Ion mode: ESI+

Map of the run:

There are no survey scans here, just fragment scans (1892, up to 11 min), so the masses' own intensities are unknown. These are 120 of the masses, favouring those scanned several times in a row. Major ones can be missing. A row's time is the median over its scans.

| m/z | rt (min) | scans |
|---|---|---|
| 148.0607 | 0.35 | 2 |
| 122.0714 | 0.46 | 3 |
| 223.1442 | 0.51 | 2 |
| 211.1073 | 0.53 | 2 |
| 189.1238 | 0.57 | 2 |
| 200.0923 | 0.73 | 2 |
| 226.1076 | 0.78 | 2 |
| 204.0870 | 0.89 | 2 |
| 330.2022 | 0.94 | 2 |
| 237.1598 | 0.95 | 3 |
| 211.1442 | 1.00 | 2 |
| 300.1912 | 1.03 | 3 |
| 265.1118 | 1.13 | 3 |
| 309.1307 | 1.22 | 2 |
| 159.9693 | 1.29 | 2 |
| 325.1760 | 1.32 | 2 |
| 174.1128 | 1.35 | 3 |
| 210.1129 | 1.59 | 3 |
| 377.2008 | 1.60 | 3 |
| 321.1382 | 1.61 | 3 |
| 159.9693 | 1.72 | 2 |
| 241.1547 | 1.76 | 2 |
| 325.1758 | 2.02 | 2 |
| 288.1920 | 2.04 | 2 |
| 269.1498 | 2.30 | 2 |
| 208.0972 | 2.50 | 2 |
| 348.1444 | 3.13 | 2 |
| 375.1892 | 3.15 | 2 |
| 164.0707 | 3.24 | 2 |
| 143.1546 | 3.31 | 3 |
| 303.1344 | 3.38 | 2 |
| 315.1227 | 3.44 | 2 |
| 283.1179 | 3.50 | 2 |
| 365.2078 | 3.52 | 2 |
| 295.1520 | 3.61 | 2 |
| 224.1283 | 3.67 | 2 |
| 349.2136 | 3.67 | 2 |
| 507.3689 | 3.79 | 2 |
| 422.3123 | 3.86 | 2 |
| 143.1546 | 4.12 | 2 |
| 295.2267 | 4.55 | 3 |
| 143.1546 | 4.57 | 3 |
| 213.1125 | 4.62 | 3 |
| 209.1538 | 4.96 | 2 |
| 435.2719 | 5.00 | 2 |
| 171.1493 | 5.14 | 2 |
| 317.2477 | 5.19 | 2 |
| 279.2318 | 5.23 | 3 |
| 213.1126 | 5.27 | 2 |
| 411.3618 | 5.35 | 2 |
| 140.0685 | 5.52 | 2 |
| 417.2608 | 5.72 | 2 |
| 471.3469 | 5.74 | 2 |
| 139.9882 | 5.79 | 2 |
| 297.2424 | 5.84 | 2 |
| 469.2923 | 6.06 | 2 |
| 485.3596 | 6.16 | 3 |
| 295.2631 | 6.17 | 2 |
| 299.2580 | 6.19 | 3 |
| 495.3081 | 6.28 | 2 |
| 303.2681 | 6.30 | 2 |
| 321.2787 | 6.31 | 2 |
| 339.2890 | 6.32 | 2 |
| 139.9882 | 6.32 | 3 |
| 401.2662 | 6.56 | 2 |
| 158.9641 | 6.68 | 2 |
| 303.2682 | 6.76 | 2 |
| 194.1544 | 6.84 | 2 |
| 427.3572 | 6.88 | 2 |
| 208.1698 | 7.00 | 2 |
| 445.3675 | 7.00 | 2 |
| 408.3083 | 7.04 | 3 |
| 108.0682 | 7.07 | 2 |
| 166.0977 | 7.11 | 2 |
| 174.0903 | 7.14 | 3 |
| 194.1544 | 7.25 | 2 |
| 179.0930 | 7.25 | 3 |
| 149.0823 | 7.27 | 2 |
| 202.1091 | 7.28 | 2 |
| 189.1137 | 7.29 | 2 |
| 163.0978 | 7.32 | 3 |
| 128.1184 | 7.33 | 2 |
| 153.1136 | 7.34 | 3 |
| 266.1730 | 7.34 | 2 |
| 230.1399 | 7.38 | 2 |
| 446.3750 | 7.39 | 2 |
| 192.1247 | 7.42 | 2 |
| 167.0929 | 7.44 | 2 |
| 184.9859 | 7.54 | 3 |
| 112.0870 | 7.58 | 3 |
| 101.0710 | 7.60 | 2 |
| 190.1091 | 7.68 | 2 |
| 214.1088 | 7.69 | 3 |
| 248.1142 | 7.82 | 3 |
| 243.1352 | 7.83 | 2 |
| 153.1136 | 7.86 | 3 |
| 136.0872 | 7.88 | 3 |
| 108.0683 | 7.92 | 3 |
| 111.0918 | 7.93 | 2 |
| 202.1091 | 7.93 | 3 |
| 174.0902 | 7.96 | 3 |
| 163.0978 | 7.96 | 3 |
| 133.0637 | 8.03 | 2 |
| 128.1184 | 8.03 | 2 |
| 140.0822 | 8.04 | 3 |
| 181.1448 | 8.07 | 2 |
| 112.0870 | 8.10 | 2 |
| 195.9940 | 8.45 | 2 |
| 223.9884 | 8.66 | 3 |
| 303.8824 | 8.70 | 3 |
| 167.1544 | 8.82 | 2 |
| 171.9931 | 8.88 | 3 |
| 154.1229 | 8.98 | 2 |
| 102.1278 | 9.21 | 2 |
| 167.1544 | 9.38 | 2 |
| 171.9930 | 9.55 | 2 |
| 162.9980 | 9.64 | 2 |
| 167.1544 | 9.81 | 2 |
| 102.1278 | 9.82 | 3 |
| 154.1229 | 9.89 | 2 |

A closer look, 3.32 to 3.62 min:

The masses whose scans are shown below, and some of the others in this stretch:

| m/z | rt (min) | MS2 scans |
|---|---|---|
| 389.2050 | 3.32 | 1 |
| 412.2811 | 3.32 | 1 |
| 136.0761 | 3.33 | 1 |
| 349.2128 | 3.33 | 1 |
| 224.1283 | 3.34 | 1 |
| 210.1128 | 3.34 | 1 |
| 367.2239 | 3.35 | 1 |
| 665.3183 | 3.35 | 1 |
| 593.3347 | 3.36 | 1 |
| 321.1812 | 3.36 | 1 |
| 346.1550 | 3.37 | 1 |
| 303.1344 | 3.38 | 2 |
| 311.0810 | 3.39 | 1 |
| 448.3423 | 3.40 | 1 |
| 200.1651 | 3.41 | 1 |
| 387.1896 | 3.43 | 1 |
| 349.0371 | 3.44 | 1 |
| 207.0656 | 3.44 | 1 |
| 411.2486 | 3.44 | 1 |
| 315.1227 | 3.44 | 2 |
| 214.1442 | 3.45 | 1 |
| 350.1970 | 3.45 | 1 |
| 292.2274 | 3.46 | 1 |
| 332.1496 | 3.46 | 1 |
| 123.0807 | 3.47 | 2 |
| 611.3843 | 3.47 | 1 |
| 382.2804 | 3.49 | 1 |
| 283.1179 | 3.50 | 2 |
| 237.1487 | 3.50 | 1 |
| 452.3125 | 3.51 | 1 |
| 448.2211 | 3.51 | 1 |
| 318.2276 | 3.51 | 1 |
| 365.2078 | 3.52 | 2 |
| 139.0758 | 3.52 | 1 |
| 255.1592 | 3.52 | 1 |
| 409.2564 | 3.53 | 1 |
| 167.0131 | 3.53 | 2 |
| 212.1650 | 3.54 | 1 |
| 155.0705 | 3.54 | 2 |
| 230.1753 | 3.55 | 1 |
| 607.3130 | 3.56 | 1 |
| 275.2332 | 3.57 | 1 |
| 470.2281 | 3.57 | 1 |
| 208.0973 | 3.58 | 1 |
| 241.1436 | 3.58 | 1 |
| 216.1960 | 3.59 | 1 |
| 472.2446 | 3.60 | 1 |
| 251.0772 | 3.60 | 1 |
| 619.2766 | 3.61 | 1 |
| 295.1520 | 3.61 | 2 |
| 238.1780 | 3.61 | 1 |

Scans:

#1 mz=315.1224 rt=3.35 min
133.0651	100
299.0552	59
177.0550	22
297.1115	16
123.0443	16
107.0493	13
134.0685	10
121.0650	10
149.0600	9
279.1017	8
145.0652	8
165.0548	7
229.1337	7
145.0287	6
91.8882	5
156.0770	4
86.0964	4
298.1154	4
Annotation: C18H19O5+; most likely C18H18O5 as [M+H]+. No structure assigned.
Structure candidates for C18H18O5 [M+H]+, most likely first: 0.15 5-Hydroxyenterolactone, O=C1OCC(Cc2cccc(O)c2)C1Cc1cc(O)cc(O)c1 | 0.09 4'-Hydroxyenterolactone, O=C1OCC(Cc2ccc(O)c(O)c2)C1Cc1cccc(O)c1 | 0.07 6-Hydroxyenterolactone, O=C1OCC(Cc2cccc(O)c2)C1Cc1cc(O)ccc1O | 0.05 4-Hydroxyenterolactone, O=C1OCC(Cc2cccc(O)c2)C1Cc1ccc(O)c(O)c1 | 0.04 7-Hydroxyenterolactone, O=C1OCC(Cc2cccc(O)c2)C1C(O)c1cccc(O)c1 | 0.60 not listed
Peak assignments: m/z 279.1017 C18H15O3+ loss of 2 H2O | m/z 177.0550 C10H9O3+ loss of C8H10O2 | m/z 165.0548 C9H9O3+ loss of C9H10O2 | m/z 149.0600 C9H9O2+ loss of C9H10O3 | m/z 145.0652 C10H9O+ loss of C8H10O4 | m/z 145.0287 C9H5O2+ loss of C9H14O3 | m/z 133.0651 C9H9O+ loss of C9H10O4 | m/z 123.0443 C7H7O2+ loss of C11H12O3 | m/z 121.0650 C8H9O+ loss of C10H10O4 | m/z 107.0493 C7H7O+

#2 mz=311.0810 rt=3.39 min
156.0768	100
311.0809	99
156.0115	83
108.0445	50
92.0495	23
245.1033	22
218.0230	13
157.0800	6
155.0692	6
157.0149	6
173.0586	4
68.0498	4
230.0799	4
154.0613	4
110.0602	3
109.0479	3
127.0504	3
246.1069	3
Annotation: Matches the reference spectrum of Sulfadimethoxine. Formula C12H14N4O4S, ion [M+H]+, structure c1(NS(=O)(=O)c2ccc(N)cc2)cc(OC)nc(OC)n1. Could also be Sulfadoxine (COc1ncnc(NS(=O)(=O)c2ccc(N)cc2)c1OC). Class: Benzenoids > Benzene and substituted derivatives.
Peak assignments: m/z 311.0809 precursor | m/z 245.1033 C12H13N4O2+ loss of H2O2S | m/z 218.0230 C6H8N3O4S+ loss of C6H7N | m/z 156.0768 C6H10N3O2+ loss of C6H5NO2S | m/z 156.0115 C6H6NO2S+ loss of C6H9N3O2 | m/z 154.0613 C6H8N3O2+ loss of C6H7NO2S | m/z 127.0504 C5H7N2O2+ loss of C7H8N2O2S | m/z 110.0602 C6H8NO+ | m/z 108.0445 C6H6NO+ | m/z 92.0495 C6H6N+

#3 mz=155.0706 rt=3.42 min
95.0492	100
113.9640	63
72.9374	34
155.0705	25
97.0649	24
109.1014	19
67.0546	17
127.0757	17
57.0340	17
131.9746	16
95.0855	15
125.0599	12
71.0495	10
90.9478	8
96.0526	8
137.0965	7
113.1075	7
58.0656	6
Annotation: C8H11O3+; most likely C8H10O3 as [M+H]+. No structure assigned.
Peak assignments: m/z 155.0705 precursor | m/z 127.0757 C7H11O2+ loss of CO | m/z 125.0599 C7H9O2+ loss of CH2O | m/z 97.0649 C6H9O+ loss of C2H2O2 | m/z 95.0492 C6H7O+ loss of C2H4O2 | m/z 71.0495 C4H7O+ loss of C4H4O2 | m/z 67.0546 C5H7+ loss of C3H4O3 | m/z 57.0340 C3H5O+ loss of C5H6O2

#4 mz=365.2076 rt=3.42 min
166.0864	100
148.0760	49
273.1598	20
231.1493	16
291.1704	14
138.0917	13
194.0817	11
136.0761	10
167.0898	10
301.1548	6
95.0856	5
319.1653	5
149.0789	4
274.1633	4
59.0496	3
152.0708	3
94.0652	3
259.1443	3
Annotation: Ion formula probably C19H29N2O5+.
Peak assignments: m/z 319.1653 C17H23N2O4+ loss of C2H6O | m/z 301.1548 C17H21N2O3+ | m/z 291.1704 C16H23N2O3+ loss of C3H6O2 | m/z 273.1598 C16H21N2O2+ loss of C3H8O3 | m/z 231.1493 C14H19N2O+ loss of C5H10O4 | m/z 194.0817 C10H12NO3+ loss of C9H17NO2 | m/z 166.0864 C9H12NO2+ loss of C10H17NO3 | m/z 148.0760 C9H10NO+ | m/z 138.0917 C8H12NO+ | m/z 136.0761 C8H10NO+ | m/z 95.0856 C7H11+

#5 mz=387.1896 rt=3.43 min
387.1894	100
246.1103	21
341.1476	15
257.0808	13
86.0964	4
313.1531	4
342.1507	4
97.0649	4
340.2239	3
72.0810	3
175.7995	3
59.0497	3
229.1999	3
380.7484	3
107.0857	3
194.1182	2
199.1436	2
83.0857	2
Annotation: Ion formula probably C19H28N2NaO5+. A better scan would help confirm this.
Peak assignments: m/z 387.1894 precursor | m/z 341.1476 C17H22N2NaO4+ loss of C2H6O | m/z 313.1531 C16H22N2NaO3+ loss of C3H6O2 | m/z 246.1103 C12H17NNaO3+ loss of C7H11NO2 | m/z 199.1436 C10H19N2O2+ loss of C9H9NaO3 | m/z 194.1182 C11H16NO2+ loss of C8H12NNaO3 | m/z 107.0857 C8H11+ | m/z 97.0649 C6H9O+ | m/z 86.0964 C5H12N+ | m/z 83.0857 C6H11+ | m/z 72.0810 C4H10N+ | m/z 59.0497 C3H7O+

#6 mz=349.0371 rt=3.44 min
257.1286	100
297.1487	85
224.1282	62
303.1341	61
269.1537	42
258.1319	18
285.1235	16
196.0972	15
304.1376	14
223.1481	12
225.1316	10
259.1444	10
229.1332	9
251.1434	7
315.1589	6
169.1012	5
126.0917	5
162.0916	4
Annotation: Comes out with scan 2, and together they fit one molecule, C12H14N4O4S, as [M+H]+ there and [M+K]+ here. The ion is then C12H14KN4O4S+.

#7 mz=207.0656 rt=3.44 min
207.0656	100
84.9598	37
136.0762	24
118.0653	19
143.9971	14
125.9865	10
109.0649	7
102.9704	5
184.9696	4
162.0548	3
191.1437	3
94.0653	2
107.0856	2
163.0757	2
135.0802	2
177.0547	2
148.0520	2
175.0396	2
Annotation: Low-mass fragments fit 135.0802 C9H11O+, 109.0649 C7H9O+.

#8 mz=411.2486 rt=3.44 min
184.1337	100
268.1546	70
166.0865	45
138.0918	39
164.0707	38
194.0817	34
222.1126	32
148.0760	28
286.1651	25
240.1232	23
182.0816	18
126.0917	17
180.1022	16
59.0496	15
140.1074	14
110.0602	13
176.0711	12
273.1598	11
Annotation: Ion formula probably C21H35N2O6+.
Peak assignments: m/z 286.1651 C14H24NO5+ loss of C7H11NO | m/z 268.1546 C14H22NO4+ loss of C7H13NO2 | m/z 240.1232 C12H18NO4+ loss of C9H17NO2 | m/z 222.1126 C12H16NO3+ loss of C9H19NO3 | m/z 194.0817 C10H12NO3+ | m/z 184.1337 C10H18NO2+ | m/z 182.0816 C9H12NO3+ | m/z 180.1022 C10H14NO2+ | m/z 176.0711 C10H10NO2+ | m/z 166.0865 C9H12NO2+ | m/z 164.0707 C9H10NO2+ | m/z 148.0760 C9H10NO+ | m/z 140.1074 C8H14NO+ | m/z 138.0918 C8H12NO+ | m/z 126.0917 C7H12NO+ | m/z 110.0602 C6H8NO+ | m/z 59.0496 C3H7O+

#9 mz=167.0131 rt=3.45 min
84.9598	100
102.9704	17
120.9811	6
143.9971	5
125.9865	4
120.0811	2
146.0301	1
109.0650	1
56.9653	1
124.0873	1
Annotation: Reads as inorganic or metal-containing ion.

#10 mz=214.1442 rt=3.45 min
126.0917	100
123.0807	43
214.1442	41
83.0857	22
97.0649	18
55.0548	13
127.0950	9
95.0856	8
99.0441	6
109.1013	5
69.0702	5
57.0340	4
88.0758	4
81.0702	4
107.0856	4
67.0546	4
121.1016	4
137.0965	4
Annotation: The ion is C11H20NO3+.
Peak assignments: m/z 214.1442 precursor | m/z 126.0917 C7H12NO+ loss of C4H8O2 | m/z 123.0807 C8H11O+ loss of C3H9NO2 | m/z 109.1013 C8H13+ loss of C3H7NO3 | m/z 107.0856 C8H11+ loss of C3H9NO3 | m/z 99.0441 C5H7O2+ loss of C6H13NO | m/z 97.0649 C6H9O+ loss of C5H11NO2 | m/z 95.0856 C7H11+ loss of C4H9NO3 | m/z 88.0758 C4H10NO+ loss of C7H10O2 | m/z 83.0857 C6H11+ loss of C5H9NO3 | m/z 81.0702 C6H9+ loss of C5H11NO3 | m/z 69.0702 C5H9+ loss of C6H11NO3 | m/z 67.0546 C5H7+ loss of C6H13NO3 | m/z 57.0340 C3H5O+ loss of C8H15NO2 | m/z 55.0548 C4H7+ loss of C7H13NO3

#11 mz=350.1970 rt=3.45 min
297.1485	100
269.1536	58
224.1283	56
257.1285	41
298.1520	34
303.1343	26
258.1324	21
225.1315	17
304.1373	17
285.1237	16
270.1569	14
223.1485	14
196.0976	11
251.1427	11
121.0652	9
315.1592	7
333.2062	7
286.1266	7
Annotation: Low-mass fragments fit 121.0652 C8H9O+. Tentative formulas, best first: C19H28NO5+, score 0.19.

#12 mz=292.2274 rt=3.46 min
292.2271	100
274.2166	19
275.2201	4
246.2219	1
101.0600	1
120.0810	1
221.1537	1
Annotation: C18H30NO2+; most likely C18H29NO2 as [M+H]+. No structure assigned.
Peak assignments: m/z 292.2271 precursor | m/z 274.2166 C18H28NO+ loss of H2O | m/z 246.2219 C17H28N+ loss of CH2O2

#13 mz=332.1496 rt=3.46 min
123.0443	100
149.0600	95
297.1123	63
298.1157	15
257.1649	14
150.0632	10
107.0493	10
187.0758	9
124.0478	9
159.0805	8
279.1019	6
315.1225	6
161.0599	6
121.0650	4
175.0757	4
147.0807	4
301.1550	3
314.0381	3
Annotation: Elutes with scan 1, and together they fit one molecule, C18H18O5, as [M+H]+ there and [M+NH4]+ here. So this ion is probably C18H22NO5+.
Structure candidates for C18H18O5 [M+NH4]+, most likely first: 0.17 4'-Hydroxyenterolactone, O=C1OCC(Cc2ccc(O)c(O)c2)C1Cc1cccc(O)c1 | 0.05 4-Hydroxyenterolactone, O=C1OCC(Cc2cccc(O)c2)C1Cc1ccc(O)c(O)c1 | 0.04 2'-Hydroxyenterolactone, O=C1OCC(Cc2cccc(O)c2O)C1Cc1cccc(O)c1 | 0.74 not listed
Peak assignments: m/z 315.1225 C18H19O5+ loss of NH3 | m/z 297.1123 C18H17O4+ loss of H2O + NH3 | m/z 279.1019 C18H15O3+ loss of 2 H2O + NH3 | m/z 187.0758 C12H11O2+ loss of C6H11NO3 | m/z 161.0599 C10H9O2+ loss of C8H13NO3 | m/z 159.0805 C11H11O+ loss of C7H11NO4 | m/z 149.0600 C9H9O2+ loss of C9H13NO3 | m/z 123.0443 C7H7O2+ | m/z 121.0650 C8H9O+ | m/z 107.0493 C7H7O+

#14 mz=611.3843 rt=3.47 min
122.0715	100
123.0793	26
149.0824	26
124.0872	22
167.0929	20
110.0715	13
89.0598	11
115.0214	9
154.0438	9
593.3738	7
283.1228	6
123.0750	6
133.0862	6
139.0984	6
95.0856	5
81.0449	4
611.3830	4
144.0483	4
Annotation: Low-mass fragments fit 167.0929 C7H11N4O+, 149.0824 C7H9N4+, 139.0984 C6H11N4+, 133.0862 C6H13O3+, 124.0872 C6H10N3+, 122.0715 C6H8N3+, 110.0715 C5H8N3+, 89.0598 C4H9O2+. Tentative formulas, best first: C31H55N4O6S+, score 0.39.

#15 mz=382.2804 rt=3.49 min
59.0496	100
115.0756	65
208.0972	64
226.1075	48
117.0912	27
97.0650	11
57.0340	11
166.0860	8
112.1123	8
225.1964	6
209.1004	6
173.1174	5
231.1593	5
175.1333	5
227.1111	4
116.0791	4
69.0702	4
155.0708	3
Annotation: C18H40NO7+; most likely C18H36O7 as [M+NH4]+. No structure assigned. Class: Organooxygen compounds.
Peak assignments: m/z 175.1333 C9H19O3+ | m/z 173.1174 C9H17O3+ | m/z 166.0860 C9H12NO2+ | m/z 117.0912 C6H13O2+ | m/z 115.0756 C6H11O2+ | m/z 97.0650 C6H9O+ | m/z 59.0496 C3H7O+ | m/z 57.0340 C3H5O+

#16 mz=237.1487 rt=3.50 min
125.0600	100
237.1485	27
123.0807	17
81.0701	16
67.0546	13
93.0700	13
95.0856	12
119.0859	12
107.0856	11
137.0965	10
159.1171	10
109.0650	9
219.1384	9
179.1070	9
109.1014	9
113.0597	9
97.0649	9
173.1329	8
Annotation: The ion is C14H21O3+.
Peak assignments: m/z 237.1485 precursor | m/z 219.1384 C14H19O2+ loss of H2O | m/z 179.1070 C11H15O2+ loss of C3H6O | m/z 173.1329 C13H17+ loss of CH2O2 + H2O | m/z 159.1171 C12H15+ loss of C2H6O3 | m/z 137.0965 C9H13O+ loss of C5H8O2 | m/z 125.0600 C7H9O2+ loss of C7H12O | m/z 123.0807 C8H11O+ loss of C6H10O2 | m/z 119.0859 C9H11+ loss of C5H10O3 | m/z 113.0597 C6H9O2+ loss of C8H12O | m/z 109.1014 C8H13+ loss of C6H8O3 | m/z 109.0650 C7H9O+ loss of C7H12O2 | m/z 107.0856 C8H11+ loss of C6H10O3 | m/z 97.0649 C6H9O+ loss of C8H12O2 | m/z 95.0856 C7H11+ loss of C7H10O3 | m/z 93.0700 C7H9+ loss of C7H12O3 | m/z 81.0701 C6H9+ loss of C8H12O3 | m/z 67.0546 C5H7+ loss of C9H14O3

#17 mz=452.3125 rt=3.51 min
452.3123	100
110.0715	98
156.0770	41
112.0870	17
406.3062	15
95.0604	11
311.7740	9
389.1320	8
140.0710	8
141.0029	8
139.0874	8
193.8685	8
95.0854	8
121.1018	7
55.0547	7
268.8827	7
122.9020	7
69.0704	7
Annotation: C24H42N3O5+; most likely C24H41N3O5 as [M+H]+. No structure assigned.
Structure candidates for C24H41N3O5 [M+H]+, most likely first: 0.22 O=C(O)CCCCCCCCCCCCCCCCC(=O)NC(Cc1cnc[nH]1)C(=O)O (in silico) | 0.78 not listed
Peak assignments: m/z 452.3123 precursor | m/z 406.3062 C23H40N3O3+ loss of CH2O2 | m/z 156.0770 C6H10N3O2+ | m/z 140.0710 C7H10NO2+ | m/z 139.0874 C7H11N2O+ | m/z 121.1018 C9H13+ | m/z 112.0870 C5H10N3+ | m/z 110.0715 C5H8N3+ | m/z 95.0854 C7H11+ | m/z 95.0604 C5H7N2+ | m/z 69.0704 C5H9+ | m/z 55.0547 C4H7+

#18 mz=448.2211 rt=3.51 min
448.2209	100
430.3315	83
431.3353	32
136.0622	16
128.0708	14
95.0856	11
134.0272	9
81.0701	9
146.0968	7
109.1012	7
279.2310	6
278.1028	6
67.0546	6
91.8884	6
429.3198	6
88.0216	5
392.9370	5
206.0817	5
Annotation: Low-mass fragments fit 146.0968 C10H12N+, 136.0622 C5H6N5+, 128.0708 C6H10NO2+, 109.1012 C8H13+, 95.0856 C7H11+, 81.0701 C6H9+, 67.0546 C5H7+.

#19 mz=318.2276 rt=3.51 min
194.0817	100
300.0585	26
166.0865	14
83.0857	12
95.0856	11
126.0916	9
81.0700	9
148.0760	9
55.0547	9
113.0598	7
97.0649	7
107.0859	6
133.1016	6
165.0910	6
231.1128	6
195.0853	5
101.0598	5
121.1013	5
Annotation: Ion formula probably C16H32NO5+. Another ion of the same compound would help confirm this. Much of the strong signal is not assigned to this ion.

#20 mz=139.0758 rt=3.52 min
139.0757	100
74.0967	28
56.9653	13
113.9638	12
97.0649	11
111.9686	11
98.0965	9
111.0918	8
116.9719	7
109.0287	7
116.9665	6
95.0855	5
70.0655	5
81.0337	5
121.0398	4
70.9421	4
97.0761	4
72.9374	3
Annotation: Losses from the precursor: C2H2O to 97.0649, CO2 to 95.0855. Low-mass fragments fit 109.0287 C6H5O2+, 97.0761 C5H9N2+, 97.0649 C6H9O+, 95.0855 C7H11+, 81.0337 C5H5O+, 74.0967 C4H12N+, 70.0655 C4H8N+.

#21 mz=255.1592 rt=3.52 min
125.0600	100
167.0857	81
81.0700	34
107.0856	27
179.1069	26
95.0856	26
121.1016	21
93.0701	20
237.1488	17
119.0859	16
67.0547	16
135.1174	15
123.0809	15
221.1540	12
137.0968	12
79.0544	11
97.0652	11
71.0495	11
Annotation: The ion is C14H23O4+.
Peak assignments: m/z 237.1488 C14H21O3+ loss of H2O | m/z 179.1069 C11H15O2+ loss of C3H8O2 | m/z 167.0857 C13H11+ | m/z 137.0968 C9H13O+ loss of C5H10O3 | m/z 135.1174 C10H15+ loss of C4H8O4 | m/z 125.0600 C7H9O2+ loss of C7H14O2 | m/z 123.0809 C8H11O+ loss of C6H12O3 | m/z 121.1016 C9H13+ loss of C5H10O4 | m/z 119.0859 C9H11+ loss of C5H12O4 | m/z 107.0856 C8H11+ loss of C6H12O4 | m/z 97.0652 C6H9O+ loss of C8H14O3 | m/z 95.0856 C7H11+ loss of C7H12O4 | m/z 93.0701 C7H9+ loss of C7H14O4 | m/z 81.0700 C6H9+ loss of C8H14O4 | m/z 79.0544 C6H7+ loss of C8H16O4 | m/z 71.0495 C4H7O+ loss of C10H16O3 | m/z 67.0547 C5H7+ loss of C9H16O4

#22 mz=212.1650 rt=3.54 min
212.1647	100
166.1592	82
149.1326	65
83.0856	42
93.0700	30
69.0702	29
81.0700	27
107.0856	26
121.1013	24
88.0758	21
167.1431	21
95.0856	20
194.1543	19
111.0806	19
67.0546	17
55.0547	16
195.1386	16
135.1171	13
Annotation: Level 3: related to the [M+H-H2O]+ ion of Dodecanedioic acid, O=C(O)CCCCCCCCCCC(=O)O, with +HN -O (-0.9840 Da). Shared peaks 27, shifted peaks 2. That gives C12H22NO2+. The formula is firmer than the structure.
Peak assignments: m/z 212.1647 precursor | m/z 167.1431 C11H19O+ loss of CH3NO | m/z 166.1592 C11H20N+ loss of CH2O2 | m/z 149.1326 C11H17+ loss of CH5NO2 | m/z 135.1171 C10H15+ loss of C2H7NO2 | m/z 121.1013 C9H13+ loss of C3H9NO2 | m/z 111.0806 C7H11O+ loss of C5H11NO | m/z 107.0856 C8H11+ loss of C4H11NO2 | m/z 95.0856 C7H11+ loss of C5H11NO2 | m/z 93.0700 C7H9+ loss of C5H13NO2 | m/z 88.0758 C4H10NO+ loss of C8H12O | m/z 83.0856 C6H11+ loss of C6H11NO2 | m/z 81.0700 C6H9+ loss of C6H13NO2 | m/z 69.0702 C5H9+ loss of C7H13NO2 | m/z 67.0546 C5H7+ loss of C7H15NO2 | m/z 55.0547 C4H7+ loss of C8H15NO2

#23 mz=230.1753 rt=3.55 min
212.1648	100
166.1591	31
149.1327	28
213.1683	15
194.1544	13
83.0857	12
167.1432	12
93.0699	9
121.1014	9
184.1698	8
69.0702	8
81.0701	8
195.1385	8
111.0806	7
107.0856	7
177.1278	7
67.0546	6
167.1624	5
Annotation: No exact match. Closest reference: Dodecanedioic acid, O=C(O)CCCCCCCCCCC(=O)O ([M+H]+ 231.1591), shifted by -0.9840 (+HN -O). (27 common, 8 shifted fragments) Formula C12H23NO3, [M+H]+. The scaffold is a hypothesis.
Peak assignments: m/z 212.1648 C12H22NO2+ loss of H2O | m/z 195.1385 C12H19O2+ loss of H2O + NH3 | m/z 194.1544 C12H20NO+ loss of 2 H2O | m/z 184.1698 C11H22NO+ loss of CH2O2 | m/z 177.1278 C12H17O+ loss of 2 H2O + NH3 | m/z 167.1432 C11H19O+ loss of CH5NO2 | m/z 166.1591 C11H20N+ loss of CH2O2 + H2O | m/z 149.1327 C11H17+ | m/z 121.1014 C9H13+ | m/z 111.0806 C7H11O+ loss of C5H13NO2 | m/z 107.0856 C8H11+ | m/z 93.0699 C7H9+ | m/z 83.0857 C6H11+ loss of C6H13NO3 | m/z 81.0701 C6H9+ loss of C6H15NO3 | m/z 69.0702 C5H9+ loss of C7H15NO3 | m/z 67.0546 C5H7+ loss of C7H17NO3

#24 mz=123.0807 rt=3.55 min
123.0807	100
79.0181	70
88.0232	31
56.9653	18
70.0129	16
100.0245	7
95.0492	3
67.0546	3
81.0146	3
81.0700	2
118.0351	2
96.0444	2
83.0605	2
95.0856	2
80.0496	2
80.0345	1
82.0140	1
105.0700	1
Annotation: C8H11O+; most likely C8H10O as [M+H]+. No structure assigned.

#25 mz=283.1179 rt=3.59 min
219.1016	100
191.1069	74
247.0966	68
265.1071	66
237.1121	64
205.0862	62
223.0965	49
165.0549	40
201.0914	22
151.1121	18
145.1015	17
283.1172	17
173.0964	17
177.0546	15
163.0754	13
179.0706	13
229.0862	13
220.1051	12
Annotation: C14H19O6+; most likely C14H18O6 as [M+H]+. No structure assigned.
Peak assignments: m/z 283.1172 precursor | m/z 265.1071 C14H17O5+ loss of H2O | m/z 247.0966 C14H15O4+ loss of 2 H2O | m/z 237.1121 C13H17O4+ loss of CH2O2 | m/z 229.0862 C14H13O3+ loss of 3 H2O | m/z 223.0965 C12H15O4+ loss of C2H4O2 | m/z 219.1016 C13H15O3+ loss of CH2O2 + H2O | m/z 205.0862 C12H13O3+ loss of C2H6O3 | m/z 201.0914 C13H13O2+ | m/z 191.1069 C12H15O2+ loss of C2H4O4 | m/z 179.0706 C10H11O3+ loss of C4H8O3 | m/z 177.0546 C10H9O3+ loss of C4H10O3 | m/z 173.0964 C12H13O+ loss of C2H6O5 | m/z 165.0549 C9H9O3+ loss of C5H10O3 | m/z 163.0754 C10H11O2+ loss of C4H8O4 | m/z 151.1121 C10H15O+ loss of C4H4O5 | m/z 145.1015 C11H13+ loss of C3H6O6

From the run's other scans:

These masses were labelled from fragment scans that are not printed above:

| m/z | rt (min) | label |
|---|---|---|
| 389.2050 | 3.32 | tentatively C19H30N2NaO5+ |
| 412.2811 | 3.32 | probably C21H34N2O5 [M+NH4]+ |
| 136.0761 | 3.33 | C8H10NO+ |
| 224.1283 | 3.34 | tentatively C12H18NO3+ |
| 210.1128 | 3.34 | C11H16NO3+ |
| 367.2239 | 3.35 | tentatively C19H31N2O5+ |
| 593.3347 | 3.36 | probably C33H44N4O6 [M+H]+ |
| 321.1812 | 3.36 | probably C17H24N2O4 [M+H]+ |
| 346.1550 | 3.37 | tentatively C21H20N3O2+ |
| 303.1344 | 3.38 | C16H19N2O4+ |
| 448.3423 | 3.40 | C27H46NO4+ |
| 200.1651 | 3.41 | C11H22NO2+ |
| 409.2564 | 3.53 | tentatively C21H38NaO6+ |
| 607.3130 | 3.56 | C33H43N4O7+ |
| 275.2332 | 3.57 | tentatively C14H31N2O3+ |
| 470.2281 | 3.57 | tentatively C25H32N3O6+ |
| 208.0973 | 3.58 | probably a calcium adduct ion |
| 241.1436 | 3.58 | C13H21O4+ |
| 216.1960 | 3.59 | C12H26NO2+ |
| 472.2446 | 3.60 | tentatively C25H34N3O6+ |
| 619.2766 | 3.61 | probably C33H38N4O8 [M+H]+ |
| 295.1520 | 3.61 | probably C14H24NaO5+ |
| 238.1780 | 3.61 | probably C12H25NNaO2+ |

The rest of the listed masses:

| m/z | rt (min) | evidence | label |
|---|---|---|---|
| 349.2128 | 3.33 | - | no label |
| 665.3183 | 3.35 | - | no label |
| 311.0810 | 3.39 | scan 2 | putatively Sulfadimethoxine or an isomer, C12H14N4O4S [M+H]+, often an added standard |
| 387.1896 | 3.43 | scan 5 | tentatively C19H28N2NaO5+ |
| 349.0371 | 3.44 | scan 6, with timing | probably [M+K]+ of the molecule that gives 311.0810 (putatively Sulfadimethoxine or an isomer), often an added standard |
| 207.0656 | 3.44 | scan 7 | no label |
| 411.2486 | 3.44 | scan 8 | tentatively C21H35N2O6+ |
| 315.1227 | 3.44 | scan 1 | probably C18H18O5 [M+H]+ |
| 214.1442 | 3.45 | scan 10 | C11H20NO3+ |
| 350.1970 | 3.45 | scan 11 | no label |
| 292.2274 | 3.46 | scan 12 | probably C18H29NO2 [M+H]+ |
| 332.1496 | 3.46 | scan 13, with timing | probably [M+NH4]+ of the molecule that gives 315.1227 (C18H18O5) |
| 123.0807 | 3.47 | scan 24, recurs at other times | probably C8H10O [M+H]+ (perhaps background, or a peak's tail) |
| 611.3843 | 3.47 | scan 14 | no label |
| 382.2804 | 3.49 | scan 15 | probably C18H36O7 [M+NH4]+ |
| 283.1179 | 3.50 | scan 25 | probably C14H18O6 [M+H]+ |
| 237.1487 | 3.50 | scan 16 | C14H21O3+ |
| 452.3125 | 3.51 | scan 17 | probably C24H41N3O5 [M+H]+ |
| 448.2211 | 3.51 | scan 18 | no label |
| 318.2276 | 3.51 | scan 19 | tentatively C16H32NO5+ (the spectrum may be mixed) |
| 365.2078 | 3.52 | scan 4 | tentatively C19H29N2O5+ |
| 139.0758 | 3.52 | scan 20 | no label |
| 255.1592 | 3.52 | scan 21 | C14H23O4+ |
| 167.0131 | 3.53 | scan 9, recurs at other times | probably an inorganic or metal-containing ion (perhaps background, or a peak's tail) |
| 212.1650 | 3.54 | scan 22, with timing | probably [M+H-H2O]+ of the molecule that gives 230.1753 (C12H23NO3) |
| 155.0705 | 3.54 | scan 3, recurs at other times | probably C8H10O3 [M+H]+ (perhaps background, or a peak's tail) |
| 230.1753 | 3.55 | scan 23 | probably C12H23NO3 [M+H]+ |
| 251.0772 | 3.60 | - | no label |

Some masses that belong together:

- At 3.39 min, 2 masses probably come from one molecule, putatively Sulfadimethoxine or an isomer (C12H14N4O4S), often an added standard: 311.0810 [M+H]+ and 349.0371 [M+K]+.
- At 3.44 min, 2 masses probably come from one molecule, C18H18O5: 315.1227 [M+H]+ and 332.1496 [M+NH4]+.
- At 3.55 min, 2 masses probably come from one molecule, C12H23NO3: 230.1753 [M+H]+ and 212.1650 [M+H-H2O]+.